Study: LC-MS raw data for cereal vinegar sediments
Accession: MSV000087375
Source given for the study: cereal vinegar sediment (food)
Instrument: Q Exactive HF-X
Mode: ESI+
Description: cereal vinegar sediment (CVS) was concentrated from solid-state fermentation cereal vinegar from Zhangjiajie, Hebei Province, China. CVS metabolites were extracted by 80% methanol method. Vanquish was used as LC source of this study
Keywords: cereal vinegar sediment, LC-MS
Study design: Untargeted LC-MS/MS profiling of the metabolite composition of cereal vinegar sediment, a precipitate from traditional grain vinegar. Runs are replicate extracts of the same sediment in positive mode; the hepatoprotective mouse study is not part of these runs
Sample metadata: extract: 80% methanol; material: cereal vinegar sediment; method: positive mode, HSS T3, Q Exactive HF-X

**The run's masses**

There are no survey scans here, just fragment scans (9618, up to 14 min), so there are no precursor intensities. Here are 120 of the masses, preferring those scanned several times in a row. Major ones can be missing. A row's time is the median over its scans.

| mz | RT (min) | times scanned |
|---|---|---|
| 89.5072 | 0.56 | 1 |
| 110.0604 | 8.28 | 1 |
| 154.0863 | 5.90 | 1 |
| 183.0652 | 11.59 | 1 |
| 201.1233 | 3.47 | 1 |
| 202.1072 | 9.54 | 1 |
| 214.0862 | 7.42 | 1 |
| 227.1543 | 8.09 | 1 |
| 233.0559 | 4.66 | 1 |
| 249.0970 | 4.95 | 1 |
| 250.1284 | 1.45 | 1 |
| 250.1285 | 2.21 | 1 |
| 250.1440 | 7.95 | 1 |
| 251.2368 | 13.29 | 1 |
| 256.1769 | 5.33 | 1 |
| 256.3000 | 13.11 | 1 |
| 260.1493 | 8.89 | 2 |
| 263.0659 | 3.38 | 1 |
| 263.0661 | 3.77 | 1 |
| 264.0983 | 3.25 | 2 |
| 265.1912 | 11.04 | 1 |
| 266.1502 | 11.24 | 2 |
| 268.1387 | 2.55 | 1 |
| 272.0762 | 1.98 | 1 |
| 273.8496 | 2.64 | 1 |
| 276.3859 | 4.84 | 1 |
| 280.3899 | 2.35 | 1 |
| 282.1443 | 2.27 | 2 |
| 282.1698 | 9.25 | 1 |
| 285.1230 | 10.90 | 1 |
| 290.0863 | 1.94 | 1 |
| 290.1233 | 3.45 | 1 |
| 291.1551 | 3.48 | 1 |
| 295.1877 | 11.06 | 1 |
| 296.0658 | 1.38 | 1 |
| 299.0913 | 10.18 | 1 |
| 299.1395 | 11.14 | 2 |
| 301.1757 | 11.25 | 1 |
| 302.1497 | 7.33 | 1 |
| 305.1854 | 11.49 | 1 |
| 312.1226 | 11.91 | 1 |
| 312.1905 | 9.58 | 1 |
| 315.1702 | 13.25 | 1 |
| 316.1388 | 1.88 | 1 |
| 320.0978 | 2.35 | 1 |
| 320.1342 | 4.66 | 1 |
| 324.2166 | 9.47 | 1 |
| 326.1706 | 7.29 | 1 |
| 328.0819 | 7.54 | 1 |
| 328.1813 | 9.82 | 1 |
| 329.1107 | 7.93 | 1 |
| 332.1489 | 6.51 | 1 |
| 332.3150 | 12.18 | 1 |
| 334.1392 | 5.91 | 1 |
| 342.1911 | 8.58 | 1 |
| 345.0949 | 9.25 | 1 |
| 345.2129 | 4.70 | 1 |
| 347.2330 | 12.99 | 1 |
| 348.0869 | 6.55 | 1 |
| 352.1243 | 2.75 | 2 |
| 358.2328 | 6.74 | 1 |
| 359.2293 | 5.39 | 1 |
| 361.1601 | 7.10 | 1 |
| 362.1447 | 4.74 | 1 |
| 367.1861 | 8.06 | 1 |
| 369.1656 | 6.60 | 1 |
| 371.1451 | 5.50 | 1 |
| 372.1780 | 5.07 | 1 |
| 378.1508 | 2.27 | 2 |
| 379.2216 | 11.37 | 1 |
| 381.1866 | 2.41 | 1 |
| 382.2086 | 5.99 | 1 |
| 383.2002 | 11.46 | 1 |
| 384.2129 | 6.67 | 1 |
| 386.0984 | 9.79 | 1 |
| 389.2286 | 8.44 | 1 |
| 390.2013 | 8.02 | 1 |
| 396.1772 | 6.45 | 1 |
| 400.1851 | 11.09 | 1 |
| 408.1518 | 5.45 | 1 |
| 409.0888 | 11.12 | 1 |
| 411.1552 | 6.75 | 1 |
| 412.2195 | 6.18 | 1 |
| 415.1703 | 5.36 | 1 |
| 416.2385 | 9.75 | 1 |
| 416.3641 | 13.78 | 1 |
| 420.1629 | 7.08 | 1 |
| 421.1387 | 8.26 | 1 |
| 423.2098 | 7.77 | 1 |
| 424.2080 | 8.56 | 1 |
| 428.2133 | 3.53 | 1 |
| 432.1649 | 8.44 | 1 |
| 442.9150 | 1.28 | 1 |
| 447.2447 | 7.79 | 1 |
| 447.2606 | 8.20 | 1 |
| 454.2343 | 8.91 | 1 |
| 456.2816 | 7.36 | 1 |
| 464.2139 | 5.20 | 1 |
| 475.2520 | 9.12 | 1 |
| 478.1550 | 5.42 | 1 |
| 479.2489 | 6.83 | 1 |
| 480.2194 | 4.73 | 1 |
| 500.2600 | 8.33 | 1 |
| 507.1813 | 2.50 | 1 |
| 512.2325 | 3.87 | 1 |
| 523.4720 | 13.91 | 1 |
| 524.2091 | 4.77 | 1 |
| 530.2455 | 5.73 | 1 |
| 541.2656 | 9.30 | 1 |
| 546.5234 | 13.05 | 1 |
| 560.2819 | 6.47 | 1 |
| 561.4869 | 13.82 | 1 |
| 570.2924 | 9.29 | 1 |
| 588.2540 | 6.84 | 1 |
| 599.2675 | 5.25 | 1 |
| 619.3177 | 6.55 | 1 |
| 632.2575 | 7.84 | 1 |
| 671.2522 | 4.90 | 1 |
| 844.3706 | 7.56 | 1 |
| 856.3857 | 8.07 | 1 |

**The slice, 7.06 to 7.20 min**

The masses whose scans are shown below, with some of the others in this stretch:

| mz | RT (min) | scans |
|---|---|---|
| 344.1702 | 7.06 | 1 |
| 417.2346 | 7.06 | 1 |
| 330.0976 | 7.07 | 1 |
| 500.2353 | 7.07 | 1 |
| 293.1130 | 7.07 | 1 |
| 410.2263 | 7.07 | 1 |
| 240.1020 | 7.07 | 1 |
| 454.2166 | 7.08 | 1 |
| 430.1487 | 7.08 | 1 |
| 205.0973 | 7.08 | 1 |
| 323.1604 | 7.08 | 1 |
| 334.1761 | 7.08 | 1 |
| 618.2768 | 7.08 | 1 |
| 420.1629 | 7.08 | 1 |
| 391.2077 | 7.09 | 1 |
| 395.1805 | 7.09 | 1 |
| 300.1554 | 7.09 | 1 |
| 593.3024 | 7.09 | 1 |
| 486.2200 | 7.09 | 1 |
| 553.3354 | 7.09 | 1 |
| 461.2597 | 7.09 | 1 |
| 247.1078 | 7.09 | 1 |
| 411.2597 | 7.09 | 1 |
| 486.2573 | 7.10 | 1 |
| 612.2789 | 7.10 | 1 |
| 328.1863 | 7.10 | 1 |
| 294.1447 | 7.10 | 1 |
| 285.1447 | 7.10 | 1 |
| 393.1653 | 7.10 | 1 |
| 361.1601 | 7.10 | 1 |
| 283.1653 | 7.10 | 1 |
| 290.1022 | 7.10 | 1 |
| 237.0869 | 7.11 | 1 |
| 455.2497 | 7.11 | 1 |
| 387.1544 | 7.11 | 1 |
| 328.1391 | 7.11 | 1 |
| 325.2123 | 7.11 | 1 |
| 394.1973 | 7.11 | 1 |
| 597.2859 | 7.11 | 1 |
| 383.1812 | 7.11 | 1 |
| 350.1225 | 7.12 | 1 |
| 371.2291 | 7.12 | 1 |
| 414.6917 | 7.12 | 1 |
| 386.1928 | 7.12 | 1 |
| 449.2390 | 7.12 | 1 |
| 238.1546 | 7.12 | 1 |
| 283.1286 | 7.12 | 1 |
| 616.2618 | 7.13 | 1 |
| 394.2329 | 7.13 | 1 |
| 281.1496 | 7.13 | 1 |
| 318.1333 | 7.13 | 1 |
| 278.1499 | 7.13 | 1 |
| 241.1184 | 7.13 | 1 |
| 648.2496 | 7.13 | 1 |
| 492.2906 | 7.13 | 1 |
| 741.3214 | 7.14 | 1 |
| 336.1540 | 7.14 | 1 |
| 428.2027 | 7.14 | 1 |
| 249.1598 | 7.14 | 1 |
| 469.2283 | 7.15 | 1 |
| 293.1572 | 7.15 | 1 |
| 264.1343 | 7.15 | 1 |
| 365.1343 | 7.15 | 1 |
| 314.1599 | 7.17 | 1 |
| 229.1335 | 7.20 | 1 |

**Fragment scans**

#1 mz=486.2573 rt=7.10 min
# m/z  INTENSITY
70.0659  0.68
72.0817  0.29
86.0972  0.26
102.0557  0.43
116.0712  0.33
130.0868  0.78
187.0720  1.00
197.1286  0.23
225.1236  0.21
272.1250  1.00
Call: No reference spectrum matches. Candidate ion formulas, none certain: C24H37N3NaO6+ 0.11. Fragments with one fitting formula: 130.0868 C6H12NO2+, 116.0712 C5H10NO2+, 102.0557 C4H8NO2+, 86.0972 C5H12N+, 72.0817 C4H10N+, 70.0659 C4H8N+.

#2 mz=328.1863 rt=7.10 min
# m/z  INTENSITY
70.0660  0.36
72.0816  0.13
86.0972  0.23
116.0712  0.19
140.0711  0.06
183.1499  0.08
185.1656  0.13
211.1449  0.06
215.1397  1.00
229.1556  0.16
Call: Ion formula probably C15H26N3O5+. Another ion of the same compound would help confirm this.
Peak formulas, by exact mass:
  70.0660 C4H8N+
  72.0816 C4H10N+
  86.0972 C5H12N+
  116.0712 C5H10NO2+
  140.0711 C7H10NO2+ (C8H16N2O3 lost)
  183.1499 C10H19N2O+ (C5H7NO4 lost)
  185.1656 C10H21N2O+ (C5H5NO4 lost)
  211.1449 C11H19N2O2+ (C4H7NO3 lost)
  215.1397 C10H19N2O3+ (C5H7NO2 lost)
  229.1556 C11H21N2O3+ (C4H5NO2 lost)

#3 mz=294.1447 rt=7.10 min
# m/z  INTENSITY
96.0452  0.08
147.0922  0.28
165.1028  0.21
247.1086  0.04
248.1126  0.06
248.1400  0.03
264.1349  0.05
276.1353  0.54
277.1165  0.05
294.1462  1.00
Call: The ion is C14H20N3O4+.
Peak formulas, by exact mass:
  96.0452 C5H6NO+ (C9H14N2O3 lost)
  147.0922 C9H11N2+ (C5H9NO4 lost)
  165.1028 C9H13N2O+ (C5H7NO3 lost)
  247.1086 C13H15N2O3+ (CH5NO lost)
  248.1400 C13H18N3O2+ (CH2O2 lost)
  264.1349 C13H18N3O3+ (CH2O lost)
  276.1353 C14H18N3O3+ (H2O lost)
  294.1462 precursor

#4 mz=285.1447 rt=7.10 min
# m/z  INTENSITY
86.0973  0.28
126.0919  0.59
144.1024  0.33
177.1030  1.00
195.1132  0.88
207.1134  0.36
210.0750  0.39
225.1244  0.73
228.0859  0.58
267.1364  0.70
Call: The ion is C13H21N2O5+.
Peak formulas, by exact mass:
  86.0973 C5H12N+ (C8H9NO5 lost)
  126.0919 C7H12NO+ (C6H9NO4 lost)
  144.1024 C7H14NO2+ (C6H7NO3 lost)
  177.1030 C10H13N2O+ (C3H8O4 lost)
  195.1132 C10H15N2O2+ (C3H6O3 lost)
  207.1134 C11H15N2O2+ (C2H6O3 lost)
  225.1244 C11H17N2O3+ (C2H4O2 lost)

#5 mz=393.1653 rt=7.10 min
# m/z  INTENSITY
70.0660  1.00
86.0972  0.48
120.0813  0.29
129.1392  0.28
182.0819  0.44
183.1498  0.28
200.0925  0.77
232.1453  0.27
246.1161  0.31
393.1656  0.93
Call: C19H25N2O7+; most likely C19H24N2O7 as [M+H]+. No structure assigned. Likely class: Carboxylic acids and derivatives.
Peak formulas, by exact mass:
  70.0660 C4H8N+
  86.0972 C5H12N+
  120.0813 C8H10N+
  129.1392 C7H17N2+
  182.0819 C9H12NO3+
  183.1498 C10H19N2O+
  200.0925 C9H14NO4+ (C10H11NO3 lost)
  246.1161 C17H14N2+•
  393.1656 precursor

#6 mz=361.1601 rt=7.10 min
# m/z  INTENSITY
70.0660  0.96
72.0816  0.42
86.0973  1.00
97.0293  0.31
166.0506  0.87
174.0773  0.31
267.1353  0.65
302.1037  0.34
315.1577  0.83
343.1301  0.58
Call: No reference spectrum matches. Candidate ion formulas, none certain: C15H25N2O8+ 0.88. If right, neutral C15H24N2O8, [M+H]+. If C15H25N2O8+: fragment formulas: 315.1577 C14H23N2O6+, 267.1353 C13H19N2O4+, 174.0773 C7H12NO4+, 166.0506 C8H8NO3+, 97.0293 C5H5O2+, 86.0973 C5H12N+, 72.0816 C4H10N+, 70.0660 C4H8N+.

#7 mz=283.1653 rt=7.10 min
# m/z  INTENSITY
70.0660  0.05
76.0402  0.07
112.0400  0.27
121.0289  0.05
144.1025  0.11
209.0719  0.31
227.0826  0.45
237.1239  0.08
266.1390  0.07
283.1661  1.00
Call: Ion formula probably C14H23N2O4+. This scan alone may not settle the call.

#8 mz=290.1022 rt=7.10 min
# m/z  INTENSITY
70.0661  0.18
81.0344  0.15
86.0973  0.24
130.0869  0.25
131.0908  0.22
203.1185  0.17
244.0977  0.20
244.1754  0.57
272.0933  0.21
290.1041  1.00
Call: Ion formula probably C15H16NO5+.

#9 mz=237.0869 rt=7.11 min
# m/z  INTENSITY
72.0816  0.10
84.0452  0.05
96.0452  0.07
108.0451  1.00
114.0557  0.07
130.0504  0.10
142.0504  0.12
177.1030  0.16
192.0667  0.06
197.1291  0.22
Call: The ion is C11H13N2O4+. Likely class: Carboxylic acids and derivatives.
Peak formulas, by exact mass:
  84.0452 C4H6NO+ (C7H7NO3 lost)
  96.0452 C5H6NO+ (C6H7NO3 lost)
  108.0451 C6H6NO+ (C5H7NO3 lost)
  114.0557 C5H8NO2+ (C6H5NO2 lost)
  130.0504 C5H8NO3+ (C6H5NO lost)
  142.0504 C6H8NO3+ (C5H5NO lost)
  192.0667 C10H10NO3+ (CH3NO lost)

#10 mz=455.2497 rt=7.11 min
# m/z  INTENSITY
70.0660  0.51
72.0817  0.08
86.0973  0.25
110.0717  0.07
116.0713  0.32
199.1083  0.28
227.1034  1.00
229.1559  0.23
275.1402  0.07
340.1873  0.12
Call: C21H35N4O7+; most likely C21H34N4O7 as [M+H]+. No structure assigned.
Possible structures for C21H34N4O7 [M+H]+ (probability):
  CCC(C)C(NC(=O)C(CCC(=O)O)NC(=O)C1CCCN1)C(=O)N1CCCC1C(=O)O (in silico) (7%)
  CC(C)CC(NC(=O)C(CCC(=O)O)NC(=O)C1CCCN1)C(=O)N1CCCC1C(=O)O (in silico) (4%)
  other (89%)
Peak formulas, by exact mass:
  70.0660 C4H8N+
  72.0817 C4H10N+
  86.0973 C5H12N+
  110.0717 C5H8N3+
  116.0713 C5H10NO2+
  199.1083 C9H15N2O3+
  227.1034 C10H15N2O4+
  229.1559 C11H21N2O3+
  275.1402 C15H19N2O3+ (C6H16N2O4 lost)
  340.1873 C16H26N3O5+ (C5H9NO2 lost)

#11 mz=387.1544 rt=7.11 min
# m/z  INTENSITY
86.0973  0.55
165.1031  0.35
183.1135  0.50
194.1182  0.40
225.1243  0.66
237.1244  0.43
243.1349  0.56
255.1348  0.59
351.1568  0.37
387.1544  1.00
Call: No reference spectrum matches. Candidate ion formulas, none certain: C20H23N2O6+ 0.82. If right, neutral C20H22N2O6, [M+H]+. If C20H23N2O6+: assigned ions: 255.1348 C12H19N2O4+, 237.1244 C12H17N2O3+, 225.1243 C11H17N2O3+, 194.1182 C11H16NO2+, 183.1135 C9H15N2O2+, 165.1031 C9H13N2O+, 86.0973 C5H12N+.

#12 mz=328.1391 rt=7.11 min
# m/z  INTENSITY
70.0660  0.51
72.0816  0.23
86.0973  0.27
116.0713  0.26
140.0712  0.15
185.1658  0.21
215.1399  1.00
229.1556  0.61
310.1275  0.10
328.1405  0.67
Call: Ion formula probably C15H22NO7+. Another ion of the same compound would help confirm this.

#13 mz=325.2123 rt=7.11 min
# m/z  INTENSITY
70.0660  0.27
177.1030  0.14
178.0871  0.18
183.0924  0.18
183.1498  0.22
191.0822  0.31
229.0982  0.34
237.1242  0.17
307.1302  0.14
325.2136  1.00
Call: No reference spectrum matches. No formula scored well. Fragments with one fitting formula: 70.0660 C4H8N+.

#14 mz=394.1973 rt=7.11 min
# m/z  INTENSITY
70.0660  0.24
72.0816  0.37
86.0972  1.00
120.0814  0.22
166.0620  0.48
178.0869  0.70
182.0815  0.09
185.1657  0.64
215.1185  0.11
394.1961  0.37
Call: C19H28N3O6+; most likely C19H27N3O6 as [M+H]+. No structure assigned.
Possible structures for C19H27N3O6 [M+H]+ (probability):
  Leu-Phe-Asp, CC(C)CC(N)C(=O)NC(Cc1ccccc1)C(=O)NC(CC(=O)O)C(=O)O (10%)
  Leu-Asp-Phe, CC(C)CC(N)C(=O)NC(CC(=O)O)C(=O)NC(Cc1ccccc1)C(=O)O (4%)
  other (86%)
Peak formulas, by exact mass:
  70.0660 C4H8N+
  72.0816 C4H10N+
  86.0972 C5H12N+
  120.0814 C8H10N+
  166.0620 C7H8N3O2+
  178.0869 C10H12NO2+
  182.0815 C9H12NO3+
  185.1657 C10H21N2O+
  215.1185 C13H15N2O+ (C6H13NO5 lost)
  394.1961 precursor

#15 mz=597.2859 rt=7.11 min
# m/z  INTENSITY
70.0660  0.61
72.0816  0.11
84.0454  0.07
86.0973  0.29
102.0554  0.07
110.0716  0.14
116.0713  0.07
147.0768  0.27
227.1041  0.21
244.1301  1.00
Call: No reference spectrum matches. No formula scored well. Fragments with one fitting formula: 147.0768 C5H11N2O3+, 116.0713 C5H10NO2+, 110.0716 C5H8N3+, 102.0554 C4H8NO2+, 86.0973 C5H12N+, 84.0454 C4H6NO+, 72.0816 C4H10N+, 70.0660 C4H8N+.

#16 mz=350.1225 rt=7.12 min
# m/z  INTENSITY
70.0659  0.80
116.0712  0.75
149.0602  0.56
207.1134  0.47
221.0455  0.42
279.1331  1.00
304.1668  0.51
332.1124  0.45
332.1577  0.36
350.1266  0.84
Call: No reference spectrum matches. No formula scored well. Precursor loses H2O to 332.1124. Fragments with one fitting formula: 116.0712 C5H10NO2+, 70.0659 C4H8N+.

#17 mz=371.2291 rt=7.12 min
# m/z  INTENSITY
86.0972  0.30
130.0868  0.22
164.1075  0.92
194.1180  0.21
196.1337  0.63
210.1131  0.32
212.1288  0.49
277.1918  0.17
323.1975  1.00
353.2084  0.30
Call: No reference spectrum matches. Candidate ion formulas, none certain: C17H31N4O5+ 0.37. Fragments with one fitting formula: 164.1075 C10H14NO+, 130.0868 C6H12NO2+, 86.0972 C5H12N+.

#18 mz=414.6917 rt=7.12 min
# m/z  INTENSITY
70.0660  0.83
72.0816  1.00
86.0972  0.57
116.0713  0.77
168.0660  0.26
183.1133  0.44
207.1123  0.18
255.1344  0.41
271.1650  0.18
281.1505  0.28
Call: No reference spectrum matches. No formula scored well. Fragments with one fitting formula: 168.0660 C8H10NO3+, 116.0713 C5H10NO2+, 86.0972 C5H12N+, 72.0816 C4H10N+, 70.0660 C4H8N+.

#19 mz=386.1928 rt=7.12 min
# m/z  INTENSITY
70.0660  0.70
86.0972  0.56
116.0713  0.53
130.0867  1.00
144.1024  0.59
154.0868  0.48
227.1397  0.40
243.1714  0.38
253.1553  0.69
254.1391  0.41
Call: C17H28N3O7+; most likely C17H27N3O7 as [M+H]+. No structure assigned.
Peak formulas, by exact mass:
  70.0660 C4H8N+
  86.0972 C5H12N+
  116.0713 C5H10NO2+
  130.0867 C6H12NO2+
  144.1024 C7H14NO2+
  154.0868 C8H12NO2+
  227.1397 C11H19N2O3+ (C6H9NO4 lost)
  243.1714 C12H23N2O3+ (C5H5NO4 lost)
  253.1553 C13H21N2O3+ (C4H7NO4 lost)
  254.1391 C13H20NO4+ (C4H8N2O3 lost)

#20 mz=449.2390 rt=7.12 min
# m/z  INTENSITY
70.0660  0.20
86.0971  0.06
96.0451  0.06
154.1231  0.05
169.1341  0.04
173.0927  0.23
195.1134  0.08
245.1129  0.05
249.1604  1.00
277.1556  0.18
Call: C22H33N4O6+; most likely C22H32N4O6 as [M+H]+. No structure assigned.
Peak formulas, by exact mass:
  70.0660 C4H8N+
  86.0971 C5H12N+
  96.0451 C5H6NO+
  154.1231 C9H16NO+
  169.1341 C9H17N2O+
  173.0927 C7H13N2O3+
  195.1134 C10H15N2O2+
  249.1604 C14H21N2O2+
  277.1556 C15H21N2O3+ (C7H12N2O3 lost)

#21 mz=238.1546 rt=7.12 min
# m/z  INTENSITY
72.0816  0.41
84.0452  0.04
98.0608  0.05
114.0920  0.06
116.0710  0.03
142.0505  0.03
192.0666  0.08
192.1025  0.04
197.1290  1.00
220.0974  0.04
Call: Ion formula probably C12H20N3O2+.
Peak formulas, by exact mass:
  72.0816 C4H10N+ (C8H10N2O2 lost)
  98.0608 C5H8NO+ (C7H12N2O lost)
  114.0920 C6H12NO+ (C6H8N2O lost)
  197.1290 C10H17N2O2+ (C2H3N lost)

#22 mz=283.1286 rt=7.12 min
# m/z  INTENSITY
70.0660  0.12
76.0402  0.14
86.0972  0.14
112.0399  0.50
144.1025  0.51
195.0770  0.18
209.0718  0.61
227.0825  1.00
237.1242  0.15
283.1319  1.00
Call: The ion is C13H19N2O5+.
Peak formulas, by exact mass:
  70.0660 C4H8N+
  76.0402 C2H6NO2+
  86.0972 C5H12N+ (C8H7NO5 lost)
  112.0399 C5H6NO2+ (C8H13NO3 lost)
  144.1025 C7H14NO2+ (C6H5NO3 lost)
  195.0770 C9H11N2O3+ (C4H8O2 lost)
  237.1242 C12H17N2O3+ (CH2O2 lost)
  283.1319 precursor

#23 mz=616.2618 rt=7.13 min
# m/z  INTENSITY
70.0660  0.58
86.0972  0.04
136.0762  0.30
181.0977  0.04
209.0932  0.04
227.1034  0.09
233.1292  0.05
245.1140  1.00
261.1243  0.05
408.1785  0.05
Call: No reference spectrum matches. No formula scored well. Fragments with one fitting formula: 136.0762 C8H10NO+, 70.0660 C4H8N+.

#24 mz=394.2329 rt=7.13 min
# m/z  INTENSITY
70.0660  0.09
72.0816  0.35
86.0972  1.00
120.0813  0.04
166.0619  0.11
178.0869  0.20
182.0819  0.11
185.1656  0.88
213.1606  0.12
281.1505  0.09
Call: C20H32N3O5+; most likely C20H31N3O5 as [M+H]+. No structure assigned. Likely class: Polypeptides.
Possible structures for C20H31N3O5 [M+H]+ (probability):
  Ile-Val-Tyr, CCC(C)C(N)C(=O)NC(C(=O)NC(Cc1ccc(O)cc1)C(=O)O)C(C)C (6%)
  Val-Ile-Tyr, CCC(C)C(NC(=O)C(N)C(C)C)C(=O)NC(Cc1ccc(O)cc1)C(=O)O (5%)
  other (89%)
Peak formulas, by exact mass:
  70.0660 C4H8N+
  72.0816 C4H10N+
  86.0972 C5H12N+
  120.0813 C8H10N+
  166.0619 C7H8N3O2+
  178.0869 C10H12NO2+
  182.0819 C9H12NO3+
  185.1656 C10H21N2O+
  213.1606 C11H21N2O2+ (C9H11NO3 lost)
  281.1505 C14H21N2O4+ (C6H11NO lost)

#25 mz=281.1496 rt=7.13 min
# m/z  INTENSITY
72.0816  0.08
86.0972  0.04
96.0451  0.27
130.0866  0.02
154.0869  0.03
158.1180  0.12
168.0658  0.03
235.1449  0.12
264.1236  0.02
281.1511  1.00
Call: The ion is C14H21N2O4+. Likely class: Carboxylic acids and derivatives.
Peak formulas, by exact mass:
  72.0816 C4H10N+
  86.0972 C5H12N+ (C9H9NO4 lost)
  96.0451 C5H6NO+ (C9H15NO3 lost)
  130.0866 C6H12NO2+ (C8H9NO2 lost)
  154.0869 C8H12NO2+ (C6H9NO2 lost)
  158.1180 C8H16NO2+ (C6H5NO2 lost)
  168.0658 C8H10NO3+ (C6H11NO lost)
  235.1449 C13H19N2O2+ (CH2O2 lost)
  264.1236 C14H18NO4+ (NH3 lost)
  281.1511 precursor

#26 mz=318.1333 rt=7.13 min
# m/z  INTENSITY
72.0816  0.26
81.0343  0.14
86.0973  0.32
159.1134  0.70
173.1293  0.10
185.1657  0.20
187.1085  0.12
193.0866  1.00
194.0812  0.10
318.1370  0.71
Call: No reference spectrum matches. No formula scored well. Fragments with one fitting formula: 173.1293 C8H17N2O2+, 159.1134 C7H15N2O2+, 86.0973 C5H12N+, 81.0343 C5H5O+, 72.0816 C4H10N+.

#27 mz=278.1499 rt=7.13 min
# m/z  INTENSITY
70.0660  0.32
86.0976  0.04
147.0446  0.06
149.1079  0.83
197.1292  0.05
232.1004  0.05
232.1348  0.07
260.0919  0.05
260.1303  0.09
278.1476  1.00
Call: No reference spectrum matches. Candidate ion formulas, none certain: C14H20N3O3+ 0.87. If right, neutral C14H19N3O3, [M+H]+. If C14H20N3O3+: fragments: 197.1292 C10H17N2O2+, 149.1079 C9H13N2+, 147.0446 C9H7O2+, 86.0976 C5H12N+, 70.0660 C4H8N+. Precursor loses C5H7NO3 to 149.1079.

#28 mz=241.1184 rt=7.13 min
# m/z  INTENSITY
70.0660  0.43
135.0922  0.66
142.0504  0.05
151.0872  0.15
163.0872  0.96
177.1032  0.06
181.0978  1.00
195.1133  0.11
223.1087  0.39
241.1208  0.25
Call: C11H17N2O4+; most likely C11H16N2O4 as [M+H]+. No structure assigned.
Peak formulas, by exact mass:
  70.0660 C4H8N+ (C7H9NO4 lost)
  135.0922 C8H11N2+ (C3H6O4 lost)
  142.0504 C6H8NO3+ (C5H9NO lost)
  151.0872 C8H11N2O+ (C3H6O3 lost)
  163.0872 C9H11N2O+ (C2H6O3 lost)
  177.1032 C10H13N2O+ (CH2O2 + H2O lost)
  181.0978 C9H13N2O2+ (C2H4O2 lost)
  195.1133 C10H15N2O2+ (CH2O2 lost)
  223.1087 C11H15N2O3+ (H2O lost)
  241.1208 precursor

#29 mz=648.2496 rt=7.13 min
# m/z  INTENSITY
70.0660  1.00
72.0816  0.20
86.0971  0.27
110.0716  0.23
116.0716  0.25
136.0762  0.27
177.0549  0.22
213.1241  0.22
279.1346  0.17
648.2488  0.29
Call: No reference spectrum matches. Candidate ion formulas, none certain: C41H34N3O5+ 0.10. Fragments with one fitting formula: 136.0762 C8H10NO+, 116.0716 C5H10NO2+, 110.0716 C5H8N3+, 86.0971 C5H12N+, 72.0816 C4H10N+, 70.0660 C4H8N+.

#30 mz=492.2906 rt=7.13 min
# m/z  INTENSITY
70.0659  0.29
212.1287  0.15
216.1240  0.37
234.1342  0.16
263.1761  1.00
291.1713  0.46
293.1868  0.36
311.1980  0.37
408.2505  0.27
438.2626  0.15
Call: C22H42N3O9+; most likely C22H41N3O9 as [M+H]+. No structure assigned.
Possible structures for C22H41N3O9 [M+H]+ (probability):
  CC(C)CC(NC(=O)C(NCC(=O)C(O)C(O)C(O)CO)C(C)C)C(=O)NC(C(=O)O)C(C)C (in silico) (12%)
  other (88%)
Peak formulas, by exact mass:
  70.0659 C4H8N+
  212.1287 C11H18NO3+
  216.1240 C10H18NO4+
  234.1342 C10H20NO5+
  263.1761 C15H23N2O2+
  311.1980 C16H27N2O4+ (C6H15NO5 lost)
  408.2505 C21H34N3O5+
  438.2626 C22H36N3O6+ (3 H2O lost)

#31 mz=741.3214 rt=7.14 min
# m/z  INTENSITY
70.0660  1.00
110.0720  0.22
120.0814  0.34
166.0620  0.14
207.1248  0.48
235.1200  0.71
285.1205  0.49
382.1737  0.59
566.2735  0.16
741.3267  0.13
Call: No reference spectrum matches. No formula scored well. Fragments with one fitting formula: 120.0814 C8H10N+, 110.0720 C5H8N3+, 70.0660 C4H8N+.

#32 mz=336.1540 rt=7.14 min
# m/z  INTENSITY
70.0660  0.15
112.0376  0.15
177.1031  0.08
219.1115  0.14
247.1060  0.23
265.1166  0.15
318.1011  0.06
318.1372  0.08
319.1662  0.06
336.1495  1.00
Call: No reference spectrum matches. No formula scored well. Fragments with one fitting formula: 70.0660 C4H8N+.

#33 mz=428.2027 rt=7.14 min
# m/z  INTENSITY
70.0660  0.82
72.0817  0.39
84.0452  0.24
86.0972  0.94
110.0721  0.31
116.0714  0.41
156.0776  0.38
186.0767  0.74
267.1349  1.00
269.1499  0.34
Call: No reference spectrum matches. Candidate ion formulas, none certain: C19H30N3O8+ 0.36. Fragments with one fitting formula: 156.0776 C6H10N3O2+, 116.0714 C5H10NO2+, 110.0721 C5H8N3+, 86.0972 C5H12N+, 84.0452 C4H6NO+, 72.0817 C4H10N+, 70.0660 C4H8N+.

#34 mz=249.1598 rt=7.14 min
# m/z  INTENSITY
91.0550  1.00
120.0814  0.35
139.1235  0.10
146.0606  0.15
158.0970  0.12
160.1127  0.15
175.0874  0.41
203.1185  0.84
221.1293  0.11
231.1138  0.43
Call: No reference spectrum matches. No formula scored well. Precursor loses C2H4 to 221.1293, C2H6O to 203.1185, C3H9NO2 to 158.0970. Fragments with one fitting formula: 160.1127 C11H14N+, 158.0970 C11H12N+, 139.1235 C8H15N2+, 120.0814 C8H10N+, 91.0550 C7H7+.

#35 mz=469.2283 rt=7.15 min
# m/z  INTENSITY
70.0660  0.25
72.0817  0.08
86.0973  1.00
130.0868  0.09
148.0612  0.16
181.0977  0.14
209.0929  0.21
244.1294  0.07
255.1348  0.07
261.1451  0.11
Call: C21H33N4O8+; most likely C21H32N4O8 as [M+H]+. No structure assigned.
Peak formulas, by exact mass:
  70.0660 C4H8N+
  72.0817 C4H10N+
  86.0973 C5H12N+
  130.0868 C6H12NO2+
  148.0612 C5H10NO4+
  181.0977 C9H13N2O2+
  209.0929 C10H13N2O3+
  244.1294 C10H18N3O4+
  255.1348 C12H19N2O4+
  261.1451 C11H21N2O5+

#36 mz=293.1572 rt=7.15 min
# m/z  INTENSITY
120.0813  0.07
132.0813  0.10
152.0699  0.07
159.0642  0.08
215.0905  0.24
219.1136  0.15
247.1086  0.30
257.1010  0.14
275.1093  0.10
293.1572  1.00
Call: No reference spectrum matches. No formula scored well. Fragments with one fitting formula: 120.0813 C8H10N+.

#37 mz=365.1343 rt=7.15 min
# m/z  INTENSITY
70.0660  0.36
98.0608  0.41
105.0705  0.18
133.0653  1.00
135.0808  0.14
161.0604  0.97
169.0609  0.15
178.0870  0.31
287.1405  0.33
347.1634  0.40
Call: C17H21N2O7+; most likely C17H20N2O7 as [M+H]+. No structure assigned.
Peak formulas, by exact mass:
  70.0660 C4H8N+
  98.0608 C5H8NO+
  105.0705 C8H9+
  133.0653 C9H9O+
  135.0808 C9H11O+
  161.0604 C10H9O2+
  169.0609 C7H9N2O3+ (C10H12O4 lost)
  178.0870 C10H12NO2+ (C7H9NO5 lost)
  287.1405 C16H19N2O3+ (CH2O4 lost)

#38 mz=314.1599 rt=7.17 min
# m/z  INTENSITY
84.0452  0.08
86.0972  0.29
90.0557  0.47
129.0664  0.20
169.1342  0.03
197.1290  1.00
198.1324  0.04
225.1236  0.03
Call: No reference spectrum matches. Candidate ion formulas, none certain: C16H20N5O2+ 0.10. Fragments with one fitting formula: 129.0664 C5H9N2O2+, 90.0557 C3H8NO2+, 86.0972 C5H12N+, 84.0452 C4H6NO+.

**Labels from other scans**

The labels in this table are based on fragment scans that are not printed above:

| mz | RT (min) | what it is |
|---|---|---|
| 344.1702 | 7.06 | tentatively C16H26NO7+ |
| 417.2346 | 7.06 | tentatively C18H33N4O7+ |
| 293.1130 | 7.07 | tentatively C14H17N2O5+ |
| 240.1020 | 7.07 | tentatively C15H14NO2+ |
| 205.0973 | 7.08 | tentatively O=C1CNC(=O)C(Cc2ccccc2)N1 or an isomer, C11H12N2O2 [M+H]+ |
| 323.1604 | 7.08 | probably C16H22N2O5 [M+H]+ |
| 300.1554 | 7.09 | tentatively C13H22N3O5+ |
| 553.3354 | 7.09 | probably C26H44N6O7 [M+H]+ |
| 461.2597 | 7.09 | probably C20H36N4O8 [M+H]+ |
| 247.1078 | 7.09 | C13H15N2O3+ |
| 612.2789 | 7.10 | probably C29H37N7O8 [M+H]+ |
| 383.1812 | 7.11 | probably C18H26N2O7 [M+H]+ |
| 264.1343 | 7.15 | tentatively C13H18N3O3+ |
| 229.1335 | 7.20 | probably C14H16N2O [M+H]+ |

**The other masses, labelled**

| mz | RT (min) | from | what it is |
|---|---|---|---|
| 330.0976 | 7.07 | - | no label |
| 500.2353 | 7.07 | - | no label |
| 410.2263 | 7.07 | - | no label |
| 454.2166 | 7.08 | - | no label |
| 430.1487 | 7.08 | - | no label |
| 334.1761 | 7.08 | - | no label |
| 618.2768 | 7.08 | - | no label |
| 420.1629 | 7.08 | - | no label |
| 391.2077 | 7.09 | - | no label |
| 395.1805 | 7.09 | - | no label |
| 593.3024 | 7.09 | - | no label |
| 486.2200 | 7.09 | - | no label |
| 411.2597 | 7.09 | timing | probably [M+NH4]+ of the molecule that gives 394.2329 (C20H31N3O5) |
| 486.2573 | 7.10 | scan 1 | no label |
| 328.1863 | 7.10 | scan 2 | tentatively C15H26N3O5+ |
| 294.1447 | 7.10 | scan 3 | C14H20N3O4+ |
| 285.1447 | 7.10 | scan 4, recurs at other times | C13H21N2O5+ (perhaps background, or a peak's tail) |
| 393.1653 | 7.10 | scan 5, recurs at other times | probably C19H24N2O7 [M+H]+ (perhaps background, or a peak's tail) |
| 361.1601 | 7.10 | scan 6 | no label |
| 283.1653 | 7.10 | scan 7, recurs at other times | tentatively C14H23N2O4+ (perhaps background, or a peak's tail) |
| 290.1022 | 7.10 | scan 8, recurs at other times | tentatively C15H16NO5+ (perhaps background, or a peak's tail) |
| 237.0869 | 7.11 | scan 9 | C11H13N2O4+ |
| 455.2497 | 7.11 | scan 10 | probably C21H34N4O7 [M+H]+ |
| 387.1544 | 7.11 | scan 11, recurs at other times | no label (perhaps background, or a peak's tail) |
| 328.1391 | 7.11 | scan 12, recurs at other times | tentatively C15H22NO7+ (perhaps background, or a peak's tail) |
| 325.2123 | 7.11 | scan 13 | no label |
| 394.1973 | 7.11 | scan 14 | probably C19H27N3O6 [M+H]+ |
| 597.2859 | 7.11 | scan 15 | no label |
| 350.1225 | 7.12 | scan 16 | no label |
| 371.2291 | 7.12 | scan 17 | no label |
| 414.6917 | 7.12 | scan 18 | no label |
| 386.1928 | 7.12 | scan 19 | probably C17H27N3O7 [M+H]+ |
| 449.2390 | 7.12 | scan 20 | probably C22H32N4O6 [M+H]+ |
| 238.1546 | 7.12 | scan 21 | tentatively C12H20N3O2+ |
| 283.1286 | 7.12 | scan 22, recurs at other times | C13H19N2O5+ (perhaps background, or a peak's tail) |
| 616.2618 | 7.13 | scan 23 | no label |
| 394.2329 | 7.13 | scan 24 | probably C20H31N3O5 [M+H]+ |
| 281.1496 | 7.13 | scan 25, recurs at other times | C14H21N2O4+ (perhaps background, or a peak's tail) |
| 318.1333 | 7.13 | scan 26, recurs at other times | no label (perhaps background, or a peak's tail) |
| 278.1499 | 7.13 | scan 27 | no label |
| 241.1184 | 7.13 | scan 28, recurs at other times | probably C11H16N2O4 [M+H]+ (perhaps background, or a peak's tail) |
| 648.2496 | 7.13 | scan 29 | no label |
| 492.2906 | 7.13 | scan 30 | probably C22H41N3O9 [M+H]+ |
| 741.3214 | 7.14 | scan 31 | no label |
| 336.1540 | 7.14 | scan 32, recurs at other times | no label (perhaps background, or a peak's tail) |
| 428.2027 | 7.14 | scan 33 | no label |
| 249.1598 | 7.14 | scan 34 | no label |
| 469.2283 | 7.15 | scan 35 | probably C21H32N4O8 [M+H]+ |
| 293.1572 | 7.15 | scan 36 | no label |
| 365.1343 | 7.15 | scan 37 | probably C17H20N2O7 [M+H]+ |
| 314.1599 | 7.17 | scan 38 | no label |

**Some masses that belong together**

- At 7.13 min, 2 masses probably come from one molecule, C20H31N3O5: 394.2329 [M+H]+ and 411.2597 [M+NH4]+.